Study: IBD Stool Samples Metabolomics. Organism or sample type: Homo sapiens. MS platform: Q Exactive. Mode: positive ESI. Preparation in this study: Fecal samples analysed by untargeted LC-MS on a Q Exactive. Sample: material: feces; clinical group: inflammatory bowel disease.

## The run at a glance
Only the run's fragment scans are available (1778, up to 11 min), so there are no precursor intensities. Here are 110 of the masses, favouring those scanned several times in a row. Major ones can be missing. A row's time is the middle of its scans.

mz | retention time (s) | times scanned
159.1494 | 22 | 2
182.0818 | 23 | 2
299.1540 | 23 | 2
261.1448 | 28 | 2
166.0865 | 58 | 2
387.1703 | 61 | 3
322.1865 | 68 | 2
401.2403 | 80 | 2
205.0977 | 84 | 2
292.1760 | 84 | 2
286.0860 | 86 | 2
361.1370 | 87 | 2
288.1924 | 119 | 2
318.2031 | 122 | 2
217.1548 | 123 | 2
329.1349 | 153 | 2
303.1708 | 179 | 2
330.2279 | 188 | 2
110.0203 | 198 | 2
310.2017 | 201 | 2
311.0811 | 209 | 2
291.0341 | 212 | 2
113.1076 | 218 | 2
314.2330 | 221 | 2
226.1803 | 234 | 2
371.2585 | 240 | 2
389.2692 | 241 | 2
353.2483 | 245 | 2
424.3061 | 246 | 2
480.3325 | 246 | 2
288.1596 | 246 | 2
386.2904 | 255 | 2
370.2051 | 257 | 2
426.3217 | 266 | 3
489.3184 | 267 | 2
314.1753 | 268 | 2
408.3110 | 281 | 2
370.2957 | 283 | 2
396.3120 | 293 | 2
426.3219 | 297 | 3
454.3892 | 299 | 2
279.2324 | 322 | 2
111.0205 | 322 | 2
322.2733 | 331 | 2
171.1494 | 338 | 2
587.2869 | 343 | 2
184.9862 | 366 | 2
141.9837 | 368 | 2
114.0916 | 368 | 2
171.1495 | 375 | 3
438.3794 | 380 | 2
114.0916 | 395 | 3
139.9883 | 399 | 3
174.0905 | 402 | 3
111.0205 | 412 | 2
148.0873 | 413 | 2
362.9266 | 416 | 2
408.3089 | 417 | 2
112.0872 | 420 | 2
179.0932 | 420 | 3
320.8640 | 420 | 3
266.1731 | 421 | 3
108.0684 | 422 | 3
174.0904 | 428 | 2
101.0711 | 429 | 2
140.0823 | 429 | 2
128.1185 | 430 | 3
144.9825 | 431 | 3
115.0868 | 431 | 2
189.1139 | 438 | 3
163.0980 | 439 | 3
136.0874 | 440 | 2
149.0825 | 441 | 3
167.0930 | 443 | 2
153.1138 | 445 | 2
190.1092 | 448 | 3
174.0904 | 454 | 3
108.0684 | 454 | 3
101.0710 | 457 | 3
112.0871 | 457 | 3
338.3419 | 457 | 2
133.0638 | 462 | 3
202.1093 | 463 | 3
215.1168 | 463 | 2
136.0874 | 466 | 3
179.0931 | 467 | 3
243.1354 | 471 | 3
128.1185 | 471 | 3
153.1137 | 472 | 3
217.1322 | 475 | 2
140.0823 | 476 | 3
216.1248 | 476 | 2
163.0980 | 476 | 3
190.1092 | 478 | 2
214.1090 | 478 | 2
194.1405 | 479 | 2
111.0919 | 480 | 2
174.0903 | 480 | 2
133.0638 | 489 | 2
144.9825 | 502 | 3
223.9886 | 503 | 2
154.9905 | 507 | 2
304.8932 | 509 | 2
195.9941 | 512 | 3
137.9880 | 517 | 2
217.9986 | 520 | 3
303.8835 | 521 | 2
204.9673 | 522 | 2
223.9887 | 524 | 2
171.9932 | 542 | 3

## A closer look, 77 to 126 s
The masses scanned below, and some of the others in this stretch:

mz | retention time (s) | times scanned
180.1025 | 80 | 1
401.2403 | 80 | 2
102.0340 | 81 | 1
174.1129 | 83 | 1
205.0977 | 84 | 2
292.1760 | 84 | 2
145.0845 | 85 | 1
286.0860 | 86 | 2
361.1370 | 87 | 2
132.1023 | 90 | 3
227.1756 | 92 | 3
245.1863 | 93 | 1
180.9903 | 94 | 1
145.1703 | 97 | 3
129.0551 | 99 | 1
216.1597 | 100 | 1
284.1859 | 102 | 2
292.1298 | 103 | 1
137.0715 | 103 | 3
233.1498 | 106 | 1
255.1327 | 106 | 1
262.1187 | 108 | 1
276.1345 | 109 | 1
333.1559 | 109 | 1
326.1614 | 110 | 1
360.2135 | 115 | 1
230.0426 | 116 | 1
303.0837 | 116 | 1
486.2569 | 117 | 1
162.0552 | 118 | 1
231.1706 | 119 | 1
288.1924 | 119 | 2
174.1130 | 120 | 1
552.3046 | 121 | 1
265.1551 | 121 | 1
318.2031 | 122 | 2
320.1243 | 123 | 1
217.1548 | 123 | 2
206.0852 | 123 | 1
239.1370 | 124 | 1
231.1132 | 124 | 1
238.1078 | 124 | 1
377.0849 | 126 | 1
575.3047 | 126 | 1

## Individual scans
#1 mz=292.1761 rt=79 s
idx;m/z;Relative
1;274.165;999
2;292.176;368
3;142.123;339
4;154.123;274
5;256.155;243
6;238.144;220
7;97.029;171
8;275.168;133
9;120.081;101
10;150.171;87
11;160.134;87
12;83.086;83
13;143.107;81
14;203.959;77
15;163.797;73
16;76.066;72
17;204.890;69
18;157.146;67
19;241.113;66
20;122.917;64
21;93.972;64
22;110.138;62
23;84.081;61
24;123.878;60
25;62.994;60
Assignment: Likely formula C13H25NO6 ([M+H]+, ion C13H26NO6+). Estimated probability 0.93.
Annotated peaks: 292.176: C13H26NO6+ precursor | 274.165: C13H24NO5+ (H2O lost) | 256.155: C13H22NO4+ (2 H2O lost) | 238.144: C13H20NO3+ (3 H2O lost) | 160.134: C8H18NO2+ | 154.123: C9H16NO+ | 143.107: C8H15O2+ | 142.123: C8H16NO+ | 120.081: C8H10N+ | 97.029: C5H5O2+ | 84.081: C5H10N+ | 83.086: C6H11+

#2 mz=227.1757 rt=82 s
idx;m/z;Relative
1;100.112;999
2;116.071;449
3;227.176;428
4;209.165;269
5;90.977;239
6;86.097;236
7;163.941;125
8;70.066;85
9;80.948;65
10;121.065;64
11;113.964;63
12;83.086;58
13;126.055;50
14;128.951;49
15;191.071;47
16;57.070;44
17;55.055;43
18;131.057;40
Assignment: Best ion formula, uncertain: C12H23N2O2+. Estimated probability 0.81.
Annotated peaks: 227.176: C12H23N2O2+ precursor | 209.165: C12H21N2O+ (H2O lost) | 126.055: C6H8NO2+ | 121.065: C8H9O+ | 116.071: C5H10NO2+ | 100.112: C6H14N+ | 86.097: C5H12N+ | 83.086: C6H11+ | 70.066: C4H8N+ | 57.070: C4H9+ | 55.055: C4H7+

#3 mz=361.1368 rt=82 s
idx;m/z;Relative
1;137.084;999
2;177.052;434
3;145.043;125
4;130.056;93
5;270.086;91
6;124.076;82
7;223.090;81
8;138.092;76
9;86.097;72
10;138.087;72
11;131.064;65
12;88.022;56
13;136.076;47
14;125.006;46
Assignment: Fragments with one fitting formula: 138.092 C8H12NO+, 124.076 C7H10NO+, 86.097 C5H12N+.

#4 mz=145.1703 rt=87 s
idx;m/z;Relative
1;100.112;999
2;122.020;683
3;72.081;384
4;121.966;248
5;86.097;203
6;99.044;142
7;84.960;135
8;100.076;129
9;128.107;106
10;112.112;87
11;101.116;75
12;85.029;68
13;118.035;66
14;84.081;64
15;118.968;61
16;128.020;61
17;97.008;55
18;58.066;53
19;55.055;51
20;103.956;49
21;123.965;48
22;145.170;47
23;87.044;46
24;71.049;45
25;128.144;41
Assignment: Likely formula C8H20N2 ([M+H]+, ion C8H21N2+). Estimated probability 0.92.
Annotated peaks: 145.170: C8H21N2+ precursor | 128.144: C8H18N+ (NH3 lost) | 100.112: C6H14N+ (C2H7N lost) | 86.097: C5H12N+ (C3H9N lost) | 72.081: C4H10N+ (C4H11N lost) | 58.066: C3H8N+ (C5H13N lost) | 55.055: C4H7+

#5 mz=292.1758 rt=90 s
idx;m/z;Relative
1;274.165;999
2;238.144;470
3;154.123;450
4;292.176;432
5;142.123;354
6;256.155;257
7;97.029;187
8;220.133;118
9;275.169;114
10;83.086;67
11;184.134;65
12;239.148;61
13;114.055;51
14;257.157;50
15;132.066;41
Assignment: Likely formula C13H25NO6 ([M+H]+, ion C13H26NO6+). Estimated probability 0.96. Likely class: Organooxygen compounds.
Annotated peaks: 292.176: C13H26NO6+ precursor | 274.165: C13H24NO5+ (H2O lost) | 256.155: C13H22NO4+ (2 H2O lost) | 238.144: C13H20NO3+ (3 H2O lost) | 220.133: C13H18NO2+ | 184.134: C10H18NO2+ | 154.123: C9H16NO+ | 142.123: C8H16NO+ | 132.066: C5H10NO3+ | 114.055: C5H8NO2+ | 97.029: C5H5O2+ | 83.086: C6H11+

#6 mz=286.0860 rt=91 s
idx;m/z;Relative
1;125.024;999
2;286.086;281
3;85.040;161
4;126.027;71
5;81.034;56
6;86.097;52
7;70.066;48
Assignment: Likely formula C11H15N3O4S ([M+H]+, ion C11H16N3O4S+). Estimated probability 0.70.
Annotated peaks: 286.086: C11H16N3O4S+ precursor | 125.024: C6H5O3+ | 86.097: C5H12N+ | 85.040: C3H5N2O+ | 81.034: C5H5O+ | 70.066: C4H8N+

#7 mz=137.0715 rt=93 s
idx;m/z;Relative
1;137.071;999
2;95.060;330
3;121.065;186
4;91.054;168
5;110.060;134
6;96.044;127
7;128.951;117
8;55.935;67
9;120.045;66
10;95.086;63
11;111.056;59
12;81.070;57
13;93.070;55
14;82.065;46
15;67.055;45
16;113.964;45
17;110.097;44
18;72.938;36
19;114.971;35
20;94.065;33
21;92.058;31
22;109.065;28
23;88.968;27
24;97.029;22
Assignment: The ion is C7H9N2O+. Estimated probability 0.91.
Annotated peaks: 137.071: C7H9N2O+ precursor | 120.045: C7H6NO+ (NH3 lost) | 111.056: C5H7N2O+ (C2H2 lost) | 110.060: C6H8NO+ (HCN lost) | 96.044: C5H6NO+ (C2H3N lost) | 95.060: C5H7N2+ (C2H2O lost) | 94.065: C6H8N+ (HNCO lost) | 82.065: C5H8N+ (C2HNO lost) | 81.070: C6H9+ (CN2O lost) | 67.055: C5H7+ (C2H2N2O lost)

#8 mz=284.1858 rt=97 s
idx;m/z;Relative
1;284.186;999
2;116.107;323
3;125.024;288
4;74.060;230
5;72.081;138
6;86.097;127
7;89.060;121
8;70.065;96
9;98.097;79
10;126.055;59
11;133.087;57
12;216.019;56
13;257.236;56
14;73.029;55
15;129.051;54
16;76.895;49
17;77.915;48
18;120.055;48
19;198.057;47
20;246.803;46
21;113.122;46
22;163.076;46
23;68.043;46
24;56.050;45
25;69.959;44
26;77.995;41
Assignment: The ion is C15H26NO4+. Estimated probability 0.96.
Annotated peaks: 284.186: C15H26NO4+ precursor | 126.055: C6H8NO2+ | 125.024: C6H5O3+ | 116.107: C6H14NO+ | 98.097: C6H12N+ | 86.097: C5H12N+ | 74.060: C3H8NO+ | 73.029: C3H5O2+ | 72.081: C4H10N+ | 70.065: C4H8N+ | 56.050: C3H6N+

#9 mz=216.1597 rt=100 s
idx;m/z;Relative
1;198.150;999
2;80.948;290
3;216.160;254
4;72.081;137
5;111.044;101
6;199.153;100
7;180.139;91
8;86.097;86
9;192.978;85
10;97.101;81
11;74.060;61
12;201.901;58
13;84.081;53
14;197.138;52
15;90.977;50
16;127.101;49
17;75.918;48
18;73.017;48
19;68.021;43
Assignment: The ion is C11H22NO3+. Estimated probability 0.97.
Annotated peaks: 216.160: C11H22NO3+ precursor | 198.150: C11H20NO2+ (H2O lost) | 180.139: C11H18NO+ (2 H2O lost) | 111.044: C6H7O2+ | 97.101: C7H13+ | 86.097: C5H12N+ | 84.081: C5H10N+ | 74.060: C3H8NO+ | 72.081: C4H10N+

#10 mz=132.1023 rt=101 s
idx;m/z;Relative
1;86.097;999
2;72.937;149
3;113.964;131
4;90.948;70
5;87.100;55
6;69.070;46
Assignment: Likely formula C6H13NO2 ([M+H]+, ion C6H14NO2+). Estimated probability 0.99.
Possible structures for C6H13NO2 [M+H]+ (probability): Leucine, CC(C)CC(N)C(=O)O 0.29 | Isoleucine, CCC(C)C(N)C(=O)O 0.12 | Norleucine, CCCCC(N)C(=O)O 0.05 | not listed 0.54
Annotated peaks: 86.097: C5H12N+ (CH2O2 lost) | 69.070: C5H9+ (CH5NO2 lost)

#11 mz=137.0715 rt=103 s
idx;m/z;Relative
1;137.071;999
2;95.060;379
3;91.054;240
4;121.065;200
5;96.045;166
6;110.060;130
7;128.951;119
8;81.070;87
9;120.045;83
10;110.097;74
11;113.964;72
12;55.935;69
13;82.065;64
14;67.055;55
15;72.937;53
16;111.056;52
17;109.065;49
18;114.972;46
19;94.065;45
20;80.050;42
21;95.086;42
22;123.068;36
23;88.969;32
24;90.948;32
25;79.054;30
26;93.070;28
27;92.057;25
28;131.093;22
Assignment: The ion is C7H9N2O+. Estimated probability 0.91.
Annotated peaks: 137.071: C7H9N2O+ precursor | 120.045: C7H6NO+ (NH3 lost) | 111.056: C5H7N2O+ (C2H2 lost) | 110.060: C6H8NO+ (HCN lost) | 96.045: C5H6NO+ (C2H3N lost) | 95.060: C5H7N2+ (C2H2O lost) | 94.065: C6H8N+ (HNCO lost) | 82.065: C5H8N+ (C2HNO lost) | 81.070: C6H9+ (CN2O lost) | 80.050: C5H6N+ (C2H3NO lost) | 79.054: C6H7+ (CH2N2O lost) | 67.055: C5H7+ (C2H2N2O lost)

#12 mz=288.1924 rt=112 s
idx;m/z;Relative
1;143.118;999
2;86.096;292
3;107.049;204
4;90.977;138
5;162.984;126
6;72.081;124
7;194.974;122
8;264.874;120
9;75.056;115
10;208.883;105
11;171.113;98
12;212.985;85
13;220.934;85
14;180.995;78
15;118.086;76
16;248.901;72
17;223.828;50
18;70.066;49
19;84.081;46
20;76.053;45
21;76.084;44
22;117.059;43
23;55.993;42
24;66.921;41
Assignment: Likely formula C13H25N3O4 ([M+H]+, ion C13H26N3O4+). Estimated probability 0.94.
Possible structures for C13H25N3O4 [M+H]+ (probability): Gly-Ile-Val, CCC(C)C(NC(=O)CN)C(=O)NC(C(=O)O)C(C)C 0.21 | Gly-Leu-Val, CC(C)CC(NC(=O)CN)C(=O)NC(C(=O)O)C(C)C 0.10 | not listed 0.69
Annotated peaks: 171.113: C8H15N2O2+ | 143.118: C7H15N2O+ | 118.086: C5H12NO2+ | 107.049: C7H7O+ | 86.096: C5H12N+ | 84.081: C5H10N+ | 75.056: C2H7N2O+ | 72.081: C4H10N+ | 70.066: C4H8N+

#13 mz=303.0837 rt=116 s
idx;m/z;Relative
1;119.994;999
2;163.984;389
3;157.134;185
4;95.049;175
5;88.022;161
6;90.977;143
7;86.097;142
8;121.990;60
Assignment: Best ion formula, uncertain: C12H19N2O3S2+. Estimated probability 0.51.
Annotated peaks: 163.984: C4H6NO2S2+ | 157.134: C8H17N2O+ | 119.994: C3H6NS2+ | 95.049: C6H7O+ | 88.022: C3H6NS+ | 86.097: C5H12N+

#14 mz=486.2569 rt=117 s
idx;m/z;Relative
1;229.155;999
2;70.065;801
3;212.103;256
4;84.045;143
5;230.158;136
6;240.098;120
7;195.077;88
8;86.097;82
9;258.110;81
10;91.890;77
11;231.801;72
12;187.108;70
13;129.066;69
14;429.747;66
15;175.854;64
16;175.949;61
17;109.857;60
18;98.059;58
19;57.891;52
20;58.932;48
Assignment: Likely formula C21H35N5O8 ([M+H]+, ion C21H36N5O8+). Estimated probability 0.95.
Possible structures for C21H35N5O8 [M+H]+ (probability): CC(C)CC(NC(=O)C1CCCN1C(=O)C(CCC(N)=O)NC(=O)C(N)CCC(=O)O)C(=O)O (in silico) 0.06 | CCC(C)C(NC(=O)C1CCCN1C(=O)C(CCC(N)=O)NC(=O)C(N)CCC(=O)O)C(=O)O (in silico) 0.05 | not listed 0.89
Annotated peaks: 258.110: C10H16N3O5+ | 240.098: C10H14N3O4+ | 229.155: C11H21N2O3+ | 212.103: C9H14N3O3+ | 195.077: C9H11N2O3+ | 187.108: C8H15N2O3+ | 129.066: C5H9N2O2+ | 98.059: C5H8NO+ | 86.097: C5H12N+ | 84.045: C4H6NO+ | 70.065: C4H8N+

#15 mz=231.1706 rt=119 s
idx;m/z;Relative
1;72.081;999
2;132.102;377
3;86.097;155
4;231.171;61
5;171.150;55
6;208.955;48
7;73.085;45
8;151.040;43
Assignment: Likely formula C11H22N2O3 ([M+H]+, ion C11H23N2O3+). Estimated probability 0.96.
Possible structures for C11H22N2O3 [M+H]+ (probability): Valylleucine, CC(C)CC(NC(=O)C(N)C(C)C)C(=O)O 0.08 | ValylIsoleucine, CCC(C)C(NC(=O)C(N)C(C)C)C(=O)O 0.05 | not listed 0.87
Annotated peaks: 231.171: C11H23N2O3+ precursor | 171.150: C9H19N2O+ (C2H4O2 lost) | 132.102: C6H14NO2+ (C5H9NO lost) | 86.097: C5H12N+ | 72.081: C4H10N+

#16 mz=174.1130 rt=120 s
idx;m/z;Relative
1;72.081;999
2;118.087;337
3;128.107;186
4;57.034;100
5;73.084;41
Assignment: Likely formula C8H15NO3 ([M+H]+, ion C8H16NO3+). Estimated probability 0.99.
Possible structures for C8H15NO3 [M+H]+ (probability): 3-methyl-2-(propanoylamino)butanoic acid, CCC(=O)NC(C(=O)O)C(C)C 0.31 | 2-(propanoylamino)pentanoic acid, CCCC(NC(=O)CC)C(=O)O 0.08 | not listed 0.61
Annotated peaks: 128.107: C7H14NO+ (CH2O2 lost) | 118.087: C5H12NO2+ (C3H4O lost) | 72.081: C4H10N+ | 57.034: C3H5O+

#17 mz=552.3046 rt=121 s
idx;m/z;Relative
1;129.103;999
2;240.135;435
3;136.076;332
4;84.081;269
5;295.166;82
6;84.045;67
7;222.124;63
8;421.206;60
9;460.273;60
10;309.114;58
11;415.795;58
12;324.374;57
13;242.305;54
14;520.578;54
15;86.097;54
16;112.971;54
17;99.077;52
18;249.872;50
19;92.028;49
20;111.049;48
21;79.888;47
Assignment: Likely formula C26H41N5O8 ([M+H]+, ion C26H42N5O8+). Estimated probability 0.94.
Possible structures for C26H41N5O8 [M+H]+ (probability): CCC(C)C(NC(=O)C(Cc1ccc(O)cc1)NC(=O)C(CCCCN)NC(=O)C(N)CCC(=O)O)C(=O)O (in silico) 0.06 | CC(C)CC(NC(=O)C(Cc1ccc(O)cc1)NC(=O)C(CCCCN)NC(=O)C(N)CCC(=O)O)C(=O)O (in silico) 0.05 | not listed 0.89
Annotated peaks: 295.166: C15H23N2O4+ | 240.135: C11H18N3O3+ | 222.124: C11H16N3O2+ | 136.076: C8H10NO+ | 129.103: C6H13N2O+ | 86.097: C5H12N+ | 84.081: C5H10N+ | 84.045: C4H6NO+

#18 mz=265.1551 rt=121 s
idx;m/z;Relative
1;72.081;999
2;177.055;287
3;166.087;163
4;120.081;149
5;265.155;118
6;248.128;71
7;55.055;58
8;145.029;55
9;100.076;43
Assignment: Best structure, with high confidence: Feruloylputrescine, COc1cc(C=CC(=O)NCCCCN)ccc1O (C14H20N2O3, [M+H]+). Estimated probability 0.91. Likely class: Cinnamic acids and derivatives.
Possible structures for C14H20N2O3 [M+H]+ (probability): Feruloylputrescine, COc1cc(C=CC(=O)NCCCCN)ccc1O 0.91 | not listed 0.09
Annotated peaks: 265.155: C14H21N2O3+ precursor | 248.128: C14H18NO3+ (NH3 lost) | 177.055: C10H9O3+ feruloyl acylium | 166.087: C9H12NO2+ (C5H9NO lost) | 145.029: C9H5O2+ | 120.081: C8H10N+ | 100.076: C5H10NO+ | 72.081: C4H10N+ (piece *CCCCN) | 55.055: C4H7+

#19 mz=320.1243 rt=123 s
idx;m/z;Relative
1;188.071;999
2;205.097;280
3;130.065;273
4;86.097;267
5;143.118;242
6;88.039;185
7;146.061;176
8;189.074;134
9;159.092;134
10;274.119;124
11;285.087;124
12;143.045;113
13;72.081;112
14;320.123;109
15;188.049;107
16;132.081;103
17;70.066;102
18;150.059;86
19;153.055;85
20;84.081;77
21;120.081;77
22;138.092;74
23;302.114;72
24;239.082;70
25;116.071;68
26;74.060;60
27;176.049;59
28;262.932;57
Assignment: [M+H]+ of C15H17N3O5; a weak lead is aspartyltryptophan, NC(CC(=O)O)C(=O)NC(Cc1c[nH]c2ccccc12)C(=O)O or something close to it. Estimated probability 0.70.
Annotated peaks: 320.123: C15H18N3O5+ precursor | 302.114: C15H16N3O4+ (H2O lost) | 274.119: C14H16N3O3+ (CH2O2 lost) | 239.082: C14H11N2O2+ | 205.097: C11H13N2O2+ | 188.071: C11H10NO2+ | 159.092: C10H11N2+ | 153.055: C8H9O3+ | 146.061: C9H8NO+ | 143.045: C5H7N2O3+ | 138.092: C8H12NO+ | 132.081: C9H10N+ | 130.065: C9H8N+ | 120.081: C8H10N+ | 116.071: C5H10NO2+ | 88.039: C3H6NO2+ | 86.097: C5H12N+ | 84.081: C5H10N+ | 74.060: C3H8NO+ | 72.081: C4H10N+ | 70.066: C4H8N+

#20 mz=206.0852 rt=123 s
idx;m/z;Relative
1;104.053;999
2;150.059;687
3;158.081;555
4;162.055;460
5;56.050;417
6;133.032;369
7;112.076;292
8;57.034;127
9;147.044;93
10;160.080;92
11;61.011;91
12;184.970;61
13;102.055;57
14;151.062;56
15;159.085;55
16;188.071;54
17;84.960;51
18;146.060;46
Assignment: C8H15NO3S, [M+H]+, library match (level 2). SMILES CCC(=O)NC(CCSC)C(=O)O Isomers are not excluded.
Annotated peaks: 160.080: C7H14NOS+ (CH2O2 lost) | 158.081: C7H12NO3+ (CH4S lost) | 150.059: C5H12NO2S+ (piece *NC(CCSC)C(=O)O) | 133.032: C5H9O2S+ (piece *C(CCSC)C(=O)O) | 112.076: C6H10NO+ (C2H6O2S lost) | 104.053: C4H10NS+ | 102.055: C4H8NO2+ | 61.011: C2H5S+ | 57.034: C3H5O+ | 56.050: C3H6N+

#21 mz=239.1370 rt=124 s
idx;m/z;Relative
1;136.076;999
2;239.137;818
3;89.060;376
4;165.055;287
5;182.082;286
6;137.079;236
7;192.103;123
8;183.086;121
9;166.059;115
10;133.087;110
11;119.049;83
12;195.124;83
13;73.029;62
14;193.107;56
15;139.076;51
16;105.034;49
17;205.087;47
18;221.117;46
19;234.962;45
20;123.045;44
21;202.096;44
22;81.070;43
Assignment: Best ion formula, uncertain: C10H20N2NaO3+. This spectrum alone may not be enough to confirm it. Estimated probability 0.78.
Annotated peaks: 239.137: C10H20N2NaO3+ precursor | 139.076: C8H11O2+ | 136.076: C8H10NO+ | 133.087: C6H13O3+ | 123.045: C7H7O2+ | 119.049: C8H7O+ | 105.034: C7H5O+ | 89.060: C4H9O2+ | 81.070: C6H9+ | 73.029: C3H5O2+

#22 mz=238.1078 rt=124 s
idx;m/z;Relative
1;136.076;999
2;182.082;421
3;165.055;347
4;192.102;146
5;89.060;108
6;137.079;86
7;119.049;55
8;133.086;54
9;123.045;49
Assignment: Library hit: CCC(=O)NC(Cc1ccc(O)cc1)C(=O)O; C12H15NO4; [M+H]+.
Annotated peaks: 192.102: C11H14NO2+ (CH2O2 lost) | 182.082: C9H12NO3+ (piece *NC(Cc1ccc(O)cc1)C(=O)O) | 165.055: C9H9O3+ (piece *C(Cc1ccc(O)cc1)C(=O)O) | 136.076: C8H10NO+ tyrosine immonium | 133.086: C6H13O3+ | 123.045: C7H7O2+ | 119.049: C8H7O+ | 89.060: C4H9O2+

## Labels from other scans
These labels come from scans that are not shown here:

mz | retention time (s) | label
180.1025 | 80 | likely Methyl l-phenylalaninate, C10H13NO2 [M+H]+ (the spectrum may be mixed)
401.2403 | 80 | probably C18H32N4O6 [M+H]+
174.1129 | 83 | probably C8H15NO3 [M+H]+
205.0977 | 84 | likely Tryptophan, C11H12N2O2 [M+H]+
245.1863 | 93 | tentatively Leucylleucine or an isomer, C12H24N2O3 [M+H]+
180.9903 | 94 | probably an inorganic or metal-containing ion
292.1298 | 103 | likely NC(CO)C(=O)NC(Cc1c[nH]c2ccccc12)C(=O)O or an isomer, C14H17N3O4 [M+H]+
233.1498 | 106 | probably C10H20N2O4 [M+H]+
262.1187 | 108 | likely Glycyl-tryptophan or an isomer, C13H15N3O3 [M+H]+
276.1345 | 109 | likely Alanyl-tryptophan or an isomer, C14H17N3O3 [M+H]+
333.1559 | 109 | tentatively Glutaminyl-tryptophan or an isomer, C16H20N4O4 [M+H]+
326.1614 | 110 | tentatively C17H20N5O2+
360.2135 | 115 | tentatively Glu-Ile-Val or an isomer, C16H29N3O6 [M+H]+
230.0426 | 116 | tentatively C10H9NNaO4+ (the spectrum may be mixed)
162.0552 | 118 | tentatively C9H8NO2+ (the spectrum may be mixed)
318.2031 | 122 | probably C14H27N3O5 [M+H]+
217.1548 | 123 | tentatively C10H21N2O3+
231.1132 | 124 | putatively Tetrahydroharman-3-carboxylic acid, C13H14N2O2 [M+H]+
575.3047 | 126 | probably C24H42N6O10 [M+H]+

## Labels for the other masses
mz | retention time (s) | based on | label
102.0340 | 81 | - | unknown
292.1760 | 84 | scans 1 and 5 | probably C13H25NO6 [M+H]+
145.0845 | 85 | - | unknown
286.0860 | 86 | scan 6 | probably C11H15N3O4S [M+H]+
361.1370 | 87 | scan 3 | unknown
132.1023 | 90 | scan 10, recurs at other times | probably C6H13NO2 [M+H]+ (perhaps background, or a peak's tail)
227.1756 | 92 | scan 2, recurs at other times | tentatively C12H23N2O2+ (perhaps background, or a peak's tail)
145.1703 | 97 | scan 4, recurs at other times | probably C8H20N2 [M+H]+ (perhaps background, or a peak's tail)
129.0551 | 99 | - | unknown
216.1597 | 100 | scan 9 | C11H22NO3+
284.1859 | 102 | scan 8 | C15H26NO4+
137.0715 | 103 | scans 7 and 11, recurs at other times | C7H9N2O+ (perhaps background, or a peak's tail)
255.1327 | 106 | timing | probably [M+Na]+ of the molecule that gives 233.1498 (C10H20N2O4)
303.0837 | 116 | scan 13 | tentatively C12H19N2O3S2+
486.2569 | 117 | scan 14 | probably C21H35N5O8 [M+H]+
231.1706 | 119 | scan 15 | probably C11H22N2O3 [M+H]+
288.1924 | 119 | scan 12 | probably C13H25N3O4 [M+H]+
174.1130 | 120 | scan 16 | probably C8H15NO3 [M+H]+
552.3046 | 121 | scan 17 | probably C26H41N5O8 [M+H]+
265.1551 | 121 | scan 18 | Feruloylputrescine, C14H20N2O3 [M+H]+
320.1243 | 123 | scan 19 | tentatively aspartyltryptophan or an isomer, C15H17N3O5 [M+H]+
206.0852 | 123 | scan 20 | putatively CCC(=O)NC(CCSC)C(=O)O, C8H15NO3S [M+H]+
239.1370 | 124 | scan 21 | tentatively C10H20N2NaO3+
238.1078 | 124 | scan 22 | putatively CCC(=O)NC(Cc1ccc(O)cc1)C(=O)O, C12H15NO4 [M+H]+
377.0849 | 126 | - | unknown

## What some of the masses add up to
- At 106 s, 2 masses probably come from one molecule, C10H20N2O4: 233.1498 [M+H]+ and 255.1327 [M+Na]+.